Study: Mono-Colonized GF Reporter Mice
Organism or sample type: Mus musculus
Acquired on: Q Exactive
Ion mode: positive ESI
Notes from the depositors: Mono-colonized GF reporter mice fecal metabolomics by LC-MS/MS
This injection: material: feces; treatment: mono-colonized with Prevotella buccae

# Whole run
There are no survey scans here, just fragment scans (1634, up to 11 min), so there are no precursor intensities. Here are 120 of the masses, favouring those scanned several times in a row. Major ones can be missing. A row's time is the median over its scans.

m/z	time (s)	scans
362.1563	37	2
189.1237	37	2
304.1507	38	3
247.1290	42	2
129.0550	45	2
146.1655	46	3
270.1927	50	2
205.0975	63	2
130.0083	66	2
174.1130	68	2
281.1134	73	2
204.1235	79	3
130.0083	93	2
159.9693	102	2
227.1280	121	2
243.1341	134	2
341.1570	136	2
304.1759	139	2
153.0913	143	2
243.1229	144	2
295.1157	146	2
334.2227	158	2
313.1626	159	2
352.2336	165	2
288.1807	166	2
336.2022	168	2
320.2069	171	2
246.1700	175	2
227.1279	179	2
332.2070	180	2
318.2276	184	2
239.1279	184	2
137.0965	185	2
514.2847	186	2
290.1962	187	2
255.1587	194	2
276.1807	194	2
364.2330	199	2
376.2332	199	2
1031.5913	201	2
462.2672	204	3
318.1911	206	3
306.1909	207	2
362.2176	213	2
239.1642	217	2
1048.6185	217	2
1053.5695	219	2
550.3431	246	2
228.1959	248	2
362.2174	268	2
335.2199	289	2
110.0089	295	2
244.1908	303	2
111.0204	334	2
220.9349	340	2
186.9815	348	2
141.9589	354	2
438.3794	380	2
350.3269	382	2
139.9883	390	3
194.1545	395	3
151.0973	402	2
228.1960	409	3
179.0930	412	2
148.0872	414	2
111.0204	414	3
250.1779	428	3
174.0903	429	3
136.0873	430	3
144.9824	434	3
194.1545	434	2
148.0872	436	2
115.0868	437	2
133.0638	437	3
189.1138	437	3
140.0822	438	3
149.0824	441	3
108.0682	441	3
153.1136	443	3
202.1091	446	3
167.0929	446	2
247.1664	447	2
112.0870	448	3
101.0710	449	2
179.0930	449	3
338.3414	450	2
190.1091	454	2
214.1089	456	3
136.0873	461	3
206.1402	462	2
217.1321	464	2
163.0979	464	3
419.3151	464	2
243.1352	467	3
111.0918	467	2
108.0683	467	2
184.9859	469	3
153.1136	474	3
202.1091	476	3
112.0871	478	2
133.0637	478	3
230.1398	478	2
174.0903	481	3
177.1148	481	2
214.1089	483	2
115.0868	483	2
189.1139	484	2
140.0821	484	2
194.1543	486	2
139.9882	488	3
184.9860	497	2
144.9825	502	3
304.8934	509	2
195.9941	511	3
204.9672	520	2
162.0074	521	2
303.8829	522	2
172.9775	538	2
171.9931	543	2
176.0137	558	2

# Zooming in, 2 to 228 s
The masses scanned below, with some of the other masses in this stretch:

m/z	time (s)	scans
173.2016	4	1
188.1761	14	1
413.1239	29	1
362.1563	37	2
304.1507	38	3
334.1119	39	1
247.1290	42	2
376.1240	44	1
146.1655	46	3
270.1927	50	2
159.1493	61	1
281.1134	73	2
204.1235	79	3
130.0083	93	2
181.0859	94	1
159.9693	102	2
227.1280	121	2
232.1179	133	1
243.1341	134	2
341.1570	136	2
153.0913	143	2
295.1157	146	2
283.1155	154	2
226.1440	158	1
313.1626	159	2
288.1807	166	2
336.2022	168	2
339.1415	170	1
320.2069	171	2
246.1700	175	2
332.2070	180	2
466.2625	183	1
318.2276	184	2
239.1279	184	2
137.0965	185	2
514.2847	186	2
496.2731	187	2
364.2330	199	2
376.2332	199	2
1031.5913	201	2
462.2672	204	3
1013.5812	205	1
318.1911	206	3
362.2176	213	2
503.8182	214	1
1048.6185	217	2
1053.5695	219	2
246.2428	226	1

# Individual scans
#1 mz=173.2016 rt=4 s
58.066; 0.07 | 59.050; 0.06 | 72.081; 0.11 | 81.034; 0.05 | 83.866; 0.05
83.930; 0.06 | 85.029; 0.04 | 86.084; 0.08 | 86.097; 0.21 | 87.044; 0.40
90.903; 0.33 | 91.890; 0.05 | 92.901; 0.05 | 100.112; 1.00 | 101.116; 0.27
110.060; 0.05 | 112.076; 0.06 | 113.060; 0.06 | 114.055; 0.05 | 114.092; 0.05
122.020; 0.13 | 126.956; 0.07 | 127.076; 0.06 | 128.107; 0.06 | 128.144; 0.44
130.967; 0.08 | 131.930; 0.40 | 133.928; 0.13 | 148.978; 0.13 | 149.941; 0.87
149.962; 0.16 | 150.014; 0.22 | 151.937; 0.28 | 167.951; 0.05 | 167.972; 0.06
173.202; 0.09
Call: Ion C10H25N2+, likely [M+H]+ of C10H24N2; structure open. Some main peaks are unassigned, so the spectrum may be mixed.

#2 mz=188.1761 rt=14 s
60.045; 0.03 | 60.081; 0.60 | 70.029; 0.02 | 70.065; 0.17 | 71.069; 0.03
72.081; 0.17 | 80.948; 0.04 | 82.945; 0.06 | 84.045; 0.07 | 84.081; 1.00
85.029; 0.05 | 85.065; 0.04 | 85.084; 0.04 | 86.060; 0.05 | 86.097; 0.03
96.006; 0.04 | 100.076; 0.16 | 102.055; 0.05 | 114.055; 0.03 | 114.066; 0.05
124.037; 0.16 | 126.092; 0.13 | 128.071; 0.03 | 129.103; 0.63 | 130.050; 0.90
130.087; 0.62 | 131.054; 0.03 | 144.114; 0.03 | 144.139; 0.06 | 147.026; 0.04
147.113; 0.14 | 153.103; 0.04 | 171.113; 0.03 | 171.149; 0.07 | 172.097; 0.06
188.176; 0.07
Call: The ion is C9H22N3O+.
Ranked candidates:
- N1-Acetylspermidine, CC(=O)NCCCNCCCCN as [M+H]+: 0.15
- C[N+](C)(C)CC(=O)NCCCCN as [M]+ (in silico): 0.11
- other: 0.74
Fragment ions:
- 188.176 C9H22N3O+ (precursor)
- 171.149 C9H19N2O+ (loss of NH3)
- 144.139 C8H18NO+ (loss of CH4N2)
- 129.103 C6H13N2O+ (loss of C3H9N)
- 100.076 C5H10NO+ (loss of C4H12N2)
- 86.060 C4H8NO+
- 85.065 C5H9O+
- 84.081 C5H10N+
- 84.045 C4H6NO+
- 72.081 C4H10N+
- 70.065 C4H8N+
- 60.081 C3H10N+

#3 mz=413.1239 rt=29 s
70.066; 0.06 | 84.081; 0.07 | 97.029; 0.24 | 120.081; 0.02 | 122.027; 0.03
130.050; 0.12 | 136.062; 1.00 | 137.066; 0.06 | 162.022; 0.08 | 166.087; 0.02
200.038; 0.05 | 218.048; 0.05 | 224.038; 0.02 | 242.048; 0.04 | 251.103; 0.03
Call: Ion C15H21N6O6S+, likely [M+H]+ of C15H20N6O6S; structure open.
Ranked candidates for C15H20N6O6S [M+H]+:
- CC(=O)NC(CSCC1OC(n2cnc3c(N)ncnc32)C(O)C1O)C(=O)O (in silico): 0.22
- other: 0.78
Fragment ions:
- 218.048 C8H12NO4S+
- 200.038 C8H10NO3S+
- 162.022 C5H8NO3S+
- 136.062 C5H6N5+
- 130.050 C5H8NO3+
- 97.029 C5H5O2+
- 84.081 C5H10N+
- 70.066 C4H8N+

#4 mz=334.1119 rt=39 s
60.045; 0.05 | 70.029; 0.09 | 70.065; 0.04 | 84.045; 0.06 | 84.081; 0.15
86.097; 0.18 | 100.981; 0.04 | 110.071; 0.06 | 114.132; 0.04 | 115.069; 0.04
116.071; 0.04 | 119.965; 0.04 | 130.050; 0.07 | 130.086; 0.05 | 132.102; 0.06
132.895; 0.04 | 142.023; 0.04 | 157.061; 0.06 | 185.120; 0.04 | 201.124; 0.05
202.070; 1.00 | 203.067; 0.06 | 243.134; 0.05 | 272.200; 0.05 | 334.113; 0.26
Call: Ion C12H17N5NaO5+, likely [M+Na]+ of C12H17N5O5; structure open. Class: Purine nucleosides.
Ranked candidates for C12H17N5O5 [M+Na]+:
- N2,N2-Dimethylguanosine, CN(C)c1nc2c(ncn2C2OC(CO)C(O)C2O)c(=O)[nH]1: 0.24
- OCCNc1ncnc2c1ncn2C1OC(CO)C(O)C1O: 0.03
- other: 0.73
Fragment ions:
- 334.113 C12H17N5NaO5+ (precursor)
- 203.067 C7H11N2O5+
- 202.070 C7H9N5NaO+
- 201.124 C9H17N2O3+
- 157.061 C6H9N2O3+
- 132.102 C6H14NO2+
- 130.086 C6H12NO2+
- 130.050 C5H8NO3+
- 116.071 C5H10NO2+
- 110.071 C5H8N3+
- 86.097 C5H12N+
- 84.081 C5H10N+
- 84.045 C4H6NO+
- 70.029 C3H4NO+
- 60.045 C2H6NO+

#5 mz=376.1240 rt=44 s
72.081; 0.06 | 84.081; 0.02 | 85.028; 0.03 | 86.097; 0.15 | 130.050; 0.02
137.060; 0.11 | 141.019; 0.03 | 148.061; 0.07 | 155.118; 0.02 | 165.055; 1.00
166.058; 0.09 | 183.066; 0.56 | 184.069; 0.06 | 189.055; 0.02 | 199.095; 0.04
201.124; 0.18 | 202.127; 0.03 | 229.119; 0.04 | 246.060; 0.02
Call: Ion C15H22NO10+, likely [M+NH4]+ of C15H18O10; structure open.
Fragment ions:
- 183.066 C9H11O4+
- 165.055 C9H9O3+
- 137.060 C8H9O2+

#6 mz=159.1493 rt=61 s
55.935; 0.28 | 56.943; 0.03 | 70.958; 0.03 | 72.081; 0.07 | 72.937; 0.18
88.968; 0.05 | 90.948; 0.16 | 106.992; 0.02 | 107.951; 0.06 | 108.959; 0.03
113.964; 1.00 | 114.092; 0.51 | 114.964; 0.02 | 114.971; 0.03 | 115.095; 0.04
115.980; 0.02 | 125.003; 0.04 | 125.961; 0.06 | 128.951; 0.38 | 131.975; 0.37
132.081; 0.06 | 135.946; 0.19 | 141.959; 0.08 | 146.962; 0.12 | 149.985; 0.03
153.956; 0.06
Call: Likely inorganic or metal-containing ion.

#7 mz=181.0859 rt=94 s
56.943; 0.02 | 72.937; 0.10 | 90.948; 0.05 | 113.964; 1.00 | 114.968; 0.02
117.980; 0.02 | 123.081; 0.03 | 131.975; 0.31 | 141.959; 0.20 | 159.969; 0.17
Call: Ion formula probably C10H13O3+. Some main peaks are unassigned, so the spectrum may be mixed.

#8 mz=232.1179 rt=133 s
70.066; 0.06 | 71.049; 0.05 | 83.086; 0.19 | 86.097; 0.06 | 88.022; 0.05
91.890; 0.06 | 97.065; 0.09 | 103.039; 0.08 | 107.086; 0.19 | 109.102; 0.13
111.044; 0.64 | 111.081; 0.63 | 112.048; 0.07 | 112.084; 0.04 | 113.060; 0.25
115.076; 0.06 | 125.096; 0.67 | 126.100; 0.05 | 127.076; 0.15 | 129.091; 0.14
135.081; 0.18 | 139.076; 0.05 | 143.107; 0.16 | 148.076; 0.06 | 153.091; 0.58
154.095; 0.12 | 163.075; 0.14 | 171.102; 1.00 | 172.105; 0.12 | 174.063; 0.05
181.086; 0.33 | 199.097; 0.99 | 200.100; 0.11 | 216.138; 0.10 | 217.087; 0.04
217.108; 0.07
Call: Ion formula probably C10H18NO5+.
Fragment ions:
- 171.102 C9H15O3+ (loss of CH3NO2)
- 153.091 C9H13O2+ (loss of CH5NO3)
- 148.076 C9H10NO+
- 143.107 C8H15O2+ (loss of C2H3NO3)
- 139.076 C8H11O2+ (loss of C2H7NO3)
- 135.081 C9H11O+
- 129.091 C7H13O2+
- 127.076 C7H11O2+
- 125.096 C8H13O+
- 115.076 C6H11O2+
- 113.060 C6H9O2+
- 111.081 C7H11O+
- 111.044 C6H7O2+
- 109.102 C8H13+
- 107.086 C8H11+
- 103.039 C4H7O3+
- 97.065 C6H9O+
- 86.097 C5H12N+
- 83.086 C6H11+
- 71.049 C4H7O+
- 70.066 C4H8N+

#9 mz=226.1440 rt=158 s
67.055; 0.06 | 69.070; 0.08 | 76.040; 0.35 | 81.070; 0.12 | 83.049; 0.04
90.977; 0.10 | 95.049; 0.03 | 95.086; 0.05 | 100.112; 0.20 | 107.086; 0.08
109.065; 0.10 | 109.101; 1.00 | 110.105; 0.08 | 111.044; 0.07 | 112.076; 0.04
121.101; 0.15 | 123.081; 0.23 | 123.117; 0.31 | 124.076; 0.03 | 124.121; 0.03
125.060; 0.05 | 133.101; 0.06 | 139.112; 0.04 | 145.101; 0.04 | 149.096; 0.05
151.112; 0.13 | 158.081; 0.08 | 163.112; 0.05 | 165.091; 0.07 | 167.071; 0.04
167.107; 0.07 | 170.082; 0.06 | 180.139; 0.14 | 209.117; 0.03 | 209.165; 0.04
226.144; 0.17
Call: The ion is C12H20NO3+.
Fragment ions:
- 226.144 C12H20NO3+ (precursor)
- 180.139 C11H18NO+ (loss of CH2O2)
- 170.082 C8H12NO3+ (loss of C4H8)
- 167.107 C10H15O2+ (loss of C2H5NO)
- 167.071 C9H11O3+ (loss of C3H9N)
- 165.091 C10H13O2+ (loss of C2H7NO)
- 163.112 C11H15O+ (loss of CH5NO2)
- 158.081 C7H12NO3+ (loss of C5H8)
- 151.112 C10H15O+ (loss of C2H5NO2)
- 149.096 C10H13O+ (loss of C2H7NO2)
- 133.101 C10H13+ (loss of C2H7NO3)
- 125.060 C7H9O2+
- 123.117 C9H15+
- 123.081 C8H11O+
- 121.101 C9H13+
- 112.076 C6H10NO+
- 111.044 C6H7O2+
- 109.101 C8H13+
- 109.065 C7H9O+
- 107.086 C8H11+
- 100.112 C6H14N+
- 95.086 C7H11+
- 83.049 C5H7O+
- 81.070 C6H9+
- 76.040 C2H6NO2+
- 69.070 C5H9+
- 67.055 C5H7+

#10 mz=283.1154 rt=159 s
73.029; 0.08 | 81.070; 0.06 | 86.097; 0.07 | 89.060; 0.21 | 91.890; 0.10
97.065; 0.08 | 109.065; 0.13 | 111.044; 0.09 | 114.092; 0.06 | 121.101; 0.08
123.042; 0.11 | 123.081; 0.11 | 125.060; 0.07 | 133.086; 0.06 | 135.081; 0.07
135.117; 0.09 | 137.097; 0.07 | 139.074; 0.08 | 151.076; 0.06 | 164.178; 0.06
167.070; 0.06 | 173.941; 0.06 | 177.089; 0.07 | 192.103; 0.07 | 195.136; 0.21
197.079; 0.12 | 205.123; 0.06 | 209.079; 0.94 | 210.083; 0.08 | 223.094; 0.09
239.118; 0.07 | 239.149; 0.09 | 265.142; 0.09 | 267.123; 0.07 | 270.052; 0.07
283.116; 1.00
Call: Ion C12H20NaO6+, likely [M+Na]+ of C12H20O6; structure open.
Ranked candidates for C12H20O6 [M+Na]+:
- 1,2,3-tripropanoylglycerol, CCC(=O)OCC(COC(=O)CC)OC(=O)CC: 0.40
- other: 0.60
Fragment ions:
- 283.116 C12H20NaO6+ (precursor)
- 223.094 C10H16NaO4+ (loss of C2H4O2)
- 209.079 C9H14NaO4+ (loss of C3H6O2)
- 197.079 C8H14NaO4+ (loss of C4H6O2)
- 195.136 C10H20NaO2+ (loss of C2O4)
- 177.089 C9H14NaO2+
- 167.070 C9H11O3+
- 151.076 C9H11O2+
- 137.097 C9H13O+
- 135.117 C10H15+
- 135.081 C9H11O+
- 133.086 C6H13O3+
- 125.060 C7H9O2+
- 123.081 C8H11O+
- 123.042 C5H8NaO2+
- 121.101 C9H13+
- 111.044 C6H7O2+
- 109.065 C7H9O+
- 97.065 C6H9O+
- 89.060 C4H9O2+
- 81.070 C6H9+
- 73.029 C3H5O2+

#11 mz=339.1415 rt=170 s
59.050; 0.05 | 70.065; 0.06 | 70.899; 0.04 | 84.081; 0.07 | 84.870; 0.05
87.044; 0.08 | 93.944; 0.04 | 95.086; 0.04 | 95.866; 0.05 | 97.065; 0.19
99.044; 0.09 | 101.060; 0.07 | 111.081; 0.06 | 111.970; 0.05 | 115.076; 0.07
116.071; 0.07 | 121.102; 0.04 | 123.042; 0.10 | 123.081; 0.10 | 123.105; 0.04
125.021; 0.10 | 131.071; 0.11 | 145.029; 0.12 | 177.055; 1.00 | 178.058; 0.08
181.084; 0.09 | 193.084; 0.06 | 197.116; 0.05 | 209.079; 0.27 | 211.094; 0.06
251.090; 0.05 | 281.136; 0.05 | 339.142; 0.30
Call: Ion formula probably C15H24NaO7+. This scan alone may not settle the call.
Fragment ions:
- 339.142 C15H24NaO7+ (precursor)
- 281.136 C13H22NaO5+ (loss of C2H2O2)
- 251.090 C11H16NaO5+ (loss of C4H8O2)
- 211.094 C9H16NaO4+
- 209.079 C9H14NaO4+
- 197.116 C9H18NaO3+
- 193.084 C9H14NaO3+
- 181.084 C8H14NaO3+
- 177.055 C10H9O3+
- 145.029 C9H5O2+
- 131.071 C6H11O3+
- 125.021 C4H6NaO3+
- 123.081 C8H11O+
- 123.042 C5H8NaO2+
- 121.102 C9H13+
- 115.076 C6H11O2+
- 111.081 C7H11O+
- 101.060 C5H9O2+
- 99.044 C5H7O2+
- 97.065 C6H9O+
- 95.086 C7H11+
- 87.044 C4H7O2+
- 59.050 C3H7O+

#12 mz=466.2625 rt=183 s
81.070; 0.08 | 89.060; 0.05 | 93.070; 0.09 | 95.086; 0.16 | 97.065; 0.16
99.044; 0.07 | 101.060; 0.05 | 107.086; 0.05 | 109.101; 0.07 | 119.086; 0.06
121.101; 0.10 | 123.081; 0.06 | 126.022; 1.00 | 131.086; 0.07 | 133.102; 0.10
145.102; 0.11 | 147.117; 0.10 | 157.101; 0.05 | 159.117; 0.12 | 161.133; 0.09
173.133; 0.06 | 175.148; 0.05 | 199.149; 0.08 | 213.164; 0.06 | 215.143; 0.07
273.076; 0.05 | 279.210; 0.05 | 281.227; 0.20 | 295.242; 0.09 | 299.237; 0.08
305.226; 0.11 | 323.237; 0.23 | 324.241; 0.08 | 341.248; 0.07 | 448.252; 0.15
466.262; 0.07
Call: The ion is C25H40NO5S+.
Fragment ions:
- 466.262 C25H40NO5S+ (precursor)
- 448.252 C25H38NO4S+ (loss of H2O)
- 341.248 C23H33O2+
- 323.237 C23H31O+
- 305.226 C23H29+
- 299.237 C21H31O+
- 295.242 C22H31+
- 281.227 C21H29+
- 279.210 C21H27+
- 215.143 C15H19O+
- 213.164 C16H21+
- 199.149 C15H19+
- 175.148 C13H19+
- 173.133 C13H17+
- 161.133 C12H17+
- 159.117 C12H15+
- 157.101 C12H13+
- 147.117 C11H15+
- 145.102 C11H13+
- 133.102 C10H13+
- 131.086 C10H11+
- 126.022 C2H8NO3S+
- 123.081 C8H11O+
- 121.101 C9H13+
- 119.086 C9H11+
- 109.101 C8H13+
- 107.086 C8H11+
- 101.060 C5H9O2+
- 99.044 C5H7O2+
- 97.065 C6H9O+
- 95.086 C7H11+
- 93.070 C7H9+
- 81.070 C6H9+

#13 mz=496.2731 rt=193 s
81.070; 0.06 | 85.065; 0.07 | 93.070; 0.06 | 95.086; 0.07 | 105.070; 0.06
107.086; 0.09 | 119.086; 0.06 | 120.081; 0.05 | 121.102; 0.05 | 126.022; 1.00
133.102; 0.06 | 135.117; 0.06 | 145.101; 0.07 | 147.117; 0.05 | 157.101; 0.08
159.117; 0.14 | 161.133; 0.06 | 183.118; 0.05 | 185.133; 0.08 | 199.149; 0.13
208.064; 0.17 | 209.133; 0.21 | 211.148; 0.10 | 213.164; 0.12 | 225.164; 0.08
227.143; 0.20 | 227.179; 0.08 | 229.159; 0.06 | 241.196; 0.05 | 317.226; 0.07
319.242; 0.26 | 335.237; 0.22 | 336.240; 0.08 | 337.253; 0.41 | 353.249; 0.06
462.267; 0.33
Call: Tentative: (((3a,7a)-3,7-dihydroxy-12-oxo-24-oxocholan-24-yl)amino)ethanesulfonic acid (C26H43NO7S, [M+H-H2O]+), CC(CCC(=O)NCCS(=O)(=O)O)C1CCC2C3C(O)CC4CC(O)CCC4(C)C3CC(=O)C12C, or a close isomer.
Fragment ions:
- 353.249 C24H33O2+
- 335.237 C24H31O+
- 317.226 C24H29+
- 227.143 C16H19O+
- 225.164 C17H21+
- 213.164 C16H21+
- 211.148 C16H19+
- 209.133 C16H17+
- 208.064 C7H14NO4S+
- 199.149 C15H19+
- 185.133 C14H17+
- 183.118 C14H15+
- 161.133 C12H17+
- 159.117 C12H15+
- 157.101 C12H13+
- 147.117 C11H15+
- 145.101 C11H13+
- 133.102 C10H13+
- 126.022 C2H8NO3S+
- 121.102 C9H13+
- 119.086 C9H11+
- 107.086 C8H11+
- 105.070 C8H9+
- 95.086 C7H11+
- 93.070 C7H9+
- 85.065 C5H9O+
- 81.070 C6H9+

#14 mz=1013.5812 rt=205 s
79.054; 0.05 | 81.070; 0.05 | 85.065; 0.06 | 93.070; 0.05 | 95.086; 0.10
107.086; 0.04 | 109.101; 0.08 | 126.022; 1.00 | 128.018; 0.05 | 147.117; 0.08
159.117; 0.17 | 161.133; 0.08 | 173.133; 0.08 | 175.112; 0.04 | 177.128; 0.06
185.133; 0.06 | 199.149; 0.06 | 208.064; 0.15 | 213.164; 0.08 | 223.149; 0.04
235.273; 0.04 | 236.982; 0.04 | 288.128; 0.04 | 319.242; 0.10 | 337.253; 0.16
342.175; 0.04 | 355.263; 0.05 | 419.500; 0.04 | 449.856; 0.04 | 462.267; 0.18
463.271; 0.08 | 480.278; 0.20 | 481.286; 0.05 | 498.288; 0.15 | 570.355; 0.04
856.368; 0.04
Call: The ion is C52H89N2O13S2+. This ion alone may not settle the call.
Fragment ions:
- 355.263 C24H35O2+
- 342.175 C17H28NO4S+
- 288.128 C13H22NO4S+
- 213.164 C16H21+
- 208.064 C7H14NO4S+
- 199.149 C15H19+
- 185.133 C14H17+
- 177.128 C12H17O+
- 175.112 C12H15O+
- 173.133 C13H17+
- 161.133 C12H17+
- 159.117 C12H15+
- 147.117 C11H15+
- 126.022 C2H8NO3S+
- 109.101 C8H13+
- 107.086 C8H11+
- 95.086 C7H11+
- 93.070 C7H9+
- 85.065 C5H9O+
- 81.070 C6H9+
- 79.054 C6H7+

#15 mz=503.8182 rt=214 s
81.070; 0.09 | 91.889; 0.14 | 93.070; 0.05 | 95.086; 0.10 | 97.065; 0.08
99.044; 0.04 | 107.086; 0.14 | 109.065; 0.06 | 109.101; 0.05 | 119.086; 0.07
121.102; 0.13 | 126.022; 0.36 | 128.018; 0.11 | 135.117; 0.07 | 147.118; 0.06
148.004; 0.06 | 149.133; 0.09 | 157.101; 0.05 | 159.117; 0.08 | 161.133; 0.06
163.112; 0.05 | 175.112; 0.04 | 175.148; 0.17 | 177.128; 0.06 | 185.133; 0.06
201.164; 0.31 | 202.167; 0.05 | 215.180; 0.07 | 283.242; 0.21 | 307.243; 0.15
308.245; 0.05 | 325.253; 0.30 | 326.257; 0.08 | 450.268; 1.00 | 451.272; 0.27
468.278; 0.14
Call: Fragments with one fitting formula: 161.133 C12H17+, 159.117 C12H15+, 157.101 C12H13+, 149.133 C11H17+, 147.118 C11H15+, 135.117 C10H15+, 121.102 C9H13+, 119.086 C9H11+, 109.101 C8H13+, 109.065 C7H9O+, 107.086 C8H11+, 97.065 C6H9O+, 95.086 C7H11+, 93.070 C7H9+, 81.070 C6H9+.

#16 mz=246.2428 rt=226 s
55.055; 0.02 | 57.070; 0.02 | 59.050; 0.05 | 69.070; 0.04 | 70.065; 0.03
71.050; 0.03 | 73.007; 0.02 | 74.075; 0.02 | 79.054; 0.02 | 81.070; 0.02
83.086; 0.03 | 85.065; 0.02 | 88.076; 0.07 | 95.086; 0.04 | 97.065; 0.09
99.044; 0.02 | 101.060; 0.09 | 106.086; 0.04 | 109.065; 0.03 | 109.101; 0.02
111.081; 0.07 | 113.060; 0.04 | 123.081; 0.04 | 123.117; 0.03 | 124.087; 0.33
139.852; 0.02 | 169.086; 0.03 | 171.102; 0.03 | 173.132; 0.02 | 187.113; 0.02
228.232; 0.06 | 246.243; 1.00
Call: Ion formula probably C14H32NO2+.
Ranked candidates for C14H28O2 [M+NH4]+:
- Myristic acid, CCCCCCCCCCCCCC(=O)O: 0.26
- other: 0.74
Fragment ions:
- 246.243 C14H32NO2+ (precursor)
- 228.232 C14H30NO+ (loss of H2O)
- 123.117 C9H15+
- 111.081 C7H11O+
- 109.101 C8H13+
- 106.086 C4H12NO2+
- 101.060 C5H9O2+
- 97.065 C6H9O+
- 95.086 C7H11+
- 88.076 C4H10NO+
- 85.065 C5H9O+
- 83.086 C6H11+
- 81.070 C6H9+
- 79.054 C6H7+
- 71.050 C4H7O+
- 70.065 C4H8N+
- 69.070 C5H9+
- 59.050 C3H7O+
- 57.070 C4H9+
- 55.055 C4H7+

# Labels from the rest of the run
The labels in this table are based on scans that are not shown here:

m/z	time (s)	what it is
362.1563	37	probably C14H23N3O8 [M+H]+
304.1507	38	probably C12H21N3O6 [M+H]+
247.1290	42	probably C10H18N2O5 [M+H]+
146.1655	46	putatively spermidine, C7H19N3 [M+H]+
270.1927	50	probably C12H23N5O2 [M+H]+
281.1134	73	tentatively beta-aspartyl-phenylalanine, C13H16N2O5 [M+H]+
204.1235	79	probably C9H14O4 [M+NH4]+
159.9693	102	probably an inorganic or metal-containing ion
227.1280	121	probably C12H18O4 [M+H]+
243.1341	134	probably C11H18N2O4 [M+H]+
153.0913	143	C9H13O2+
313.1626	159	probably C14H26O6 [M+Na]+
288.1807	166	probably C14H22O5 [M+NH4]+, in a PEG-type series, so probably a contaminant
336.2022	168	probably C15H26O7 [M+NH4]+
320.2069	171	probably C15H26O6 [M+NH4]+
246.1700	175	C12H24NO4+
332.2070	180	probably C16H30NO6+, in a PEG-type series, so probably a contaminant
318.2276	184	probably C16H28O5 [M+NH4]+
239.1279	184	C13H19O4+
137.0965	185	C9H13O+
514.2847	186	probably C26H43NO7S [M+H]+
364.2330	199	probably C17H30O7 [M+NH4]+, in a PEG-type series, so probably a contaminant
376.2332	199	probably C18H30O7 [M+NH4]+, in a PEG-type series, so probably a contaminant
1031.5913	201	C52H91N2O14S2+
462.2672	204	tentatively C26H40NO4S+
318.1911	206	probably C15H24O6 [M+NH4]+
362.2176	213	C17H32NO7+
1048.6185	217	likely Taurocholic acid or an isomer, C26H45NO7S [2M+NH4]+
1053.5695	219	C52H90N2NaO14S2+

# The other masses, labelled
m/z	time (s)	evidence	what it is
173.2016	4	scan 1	probably C10H24N2 [M+H]+ (the spectrum may be mixed)
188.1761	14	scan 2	C9H22N3O+
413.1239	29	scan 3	probably C15H20N6O6S [M+H]+
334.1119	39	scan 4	probably C12H17N5O5 [M+Na]+
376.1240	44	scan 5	probably C15H18O10 [M+NH4]+
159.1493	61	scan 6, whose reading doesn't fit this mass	no label
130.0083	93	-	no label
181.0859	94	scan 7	tentatively C10H13O3+ (the spectrum may be mixed)
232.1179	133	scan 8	tentatively C10H18NO5+
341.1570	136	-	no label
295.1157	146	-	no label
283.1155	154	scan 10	probably C12H20O6 [M+Na]+
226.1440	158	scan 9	C12H20NO3+
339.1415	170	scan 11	tentatively C15H24NaO7+
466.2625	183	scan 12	C25H40NO5S+
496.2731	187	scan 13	tentatively (((3a,7a)-3,7-dihydroxy-12-oxo-24-oxocholan-24-yl)amino)ethanesulfonic acid or an isomer, C26H43NO7S [M+H-H2O]+
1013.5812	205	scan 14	probably C52H89N2O13S2+
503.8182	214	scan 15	no label
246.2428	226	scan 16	tentatively C14H32NO2+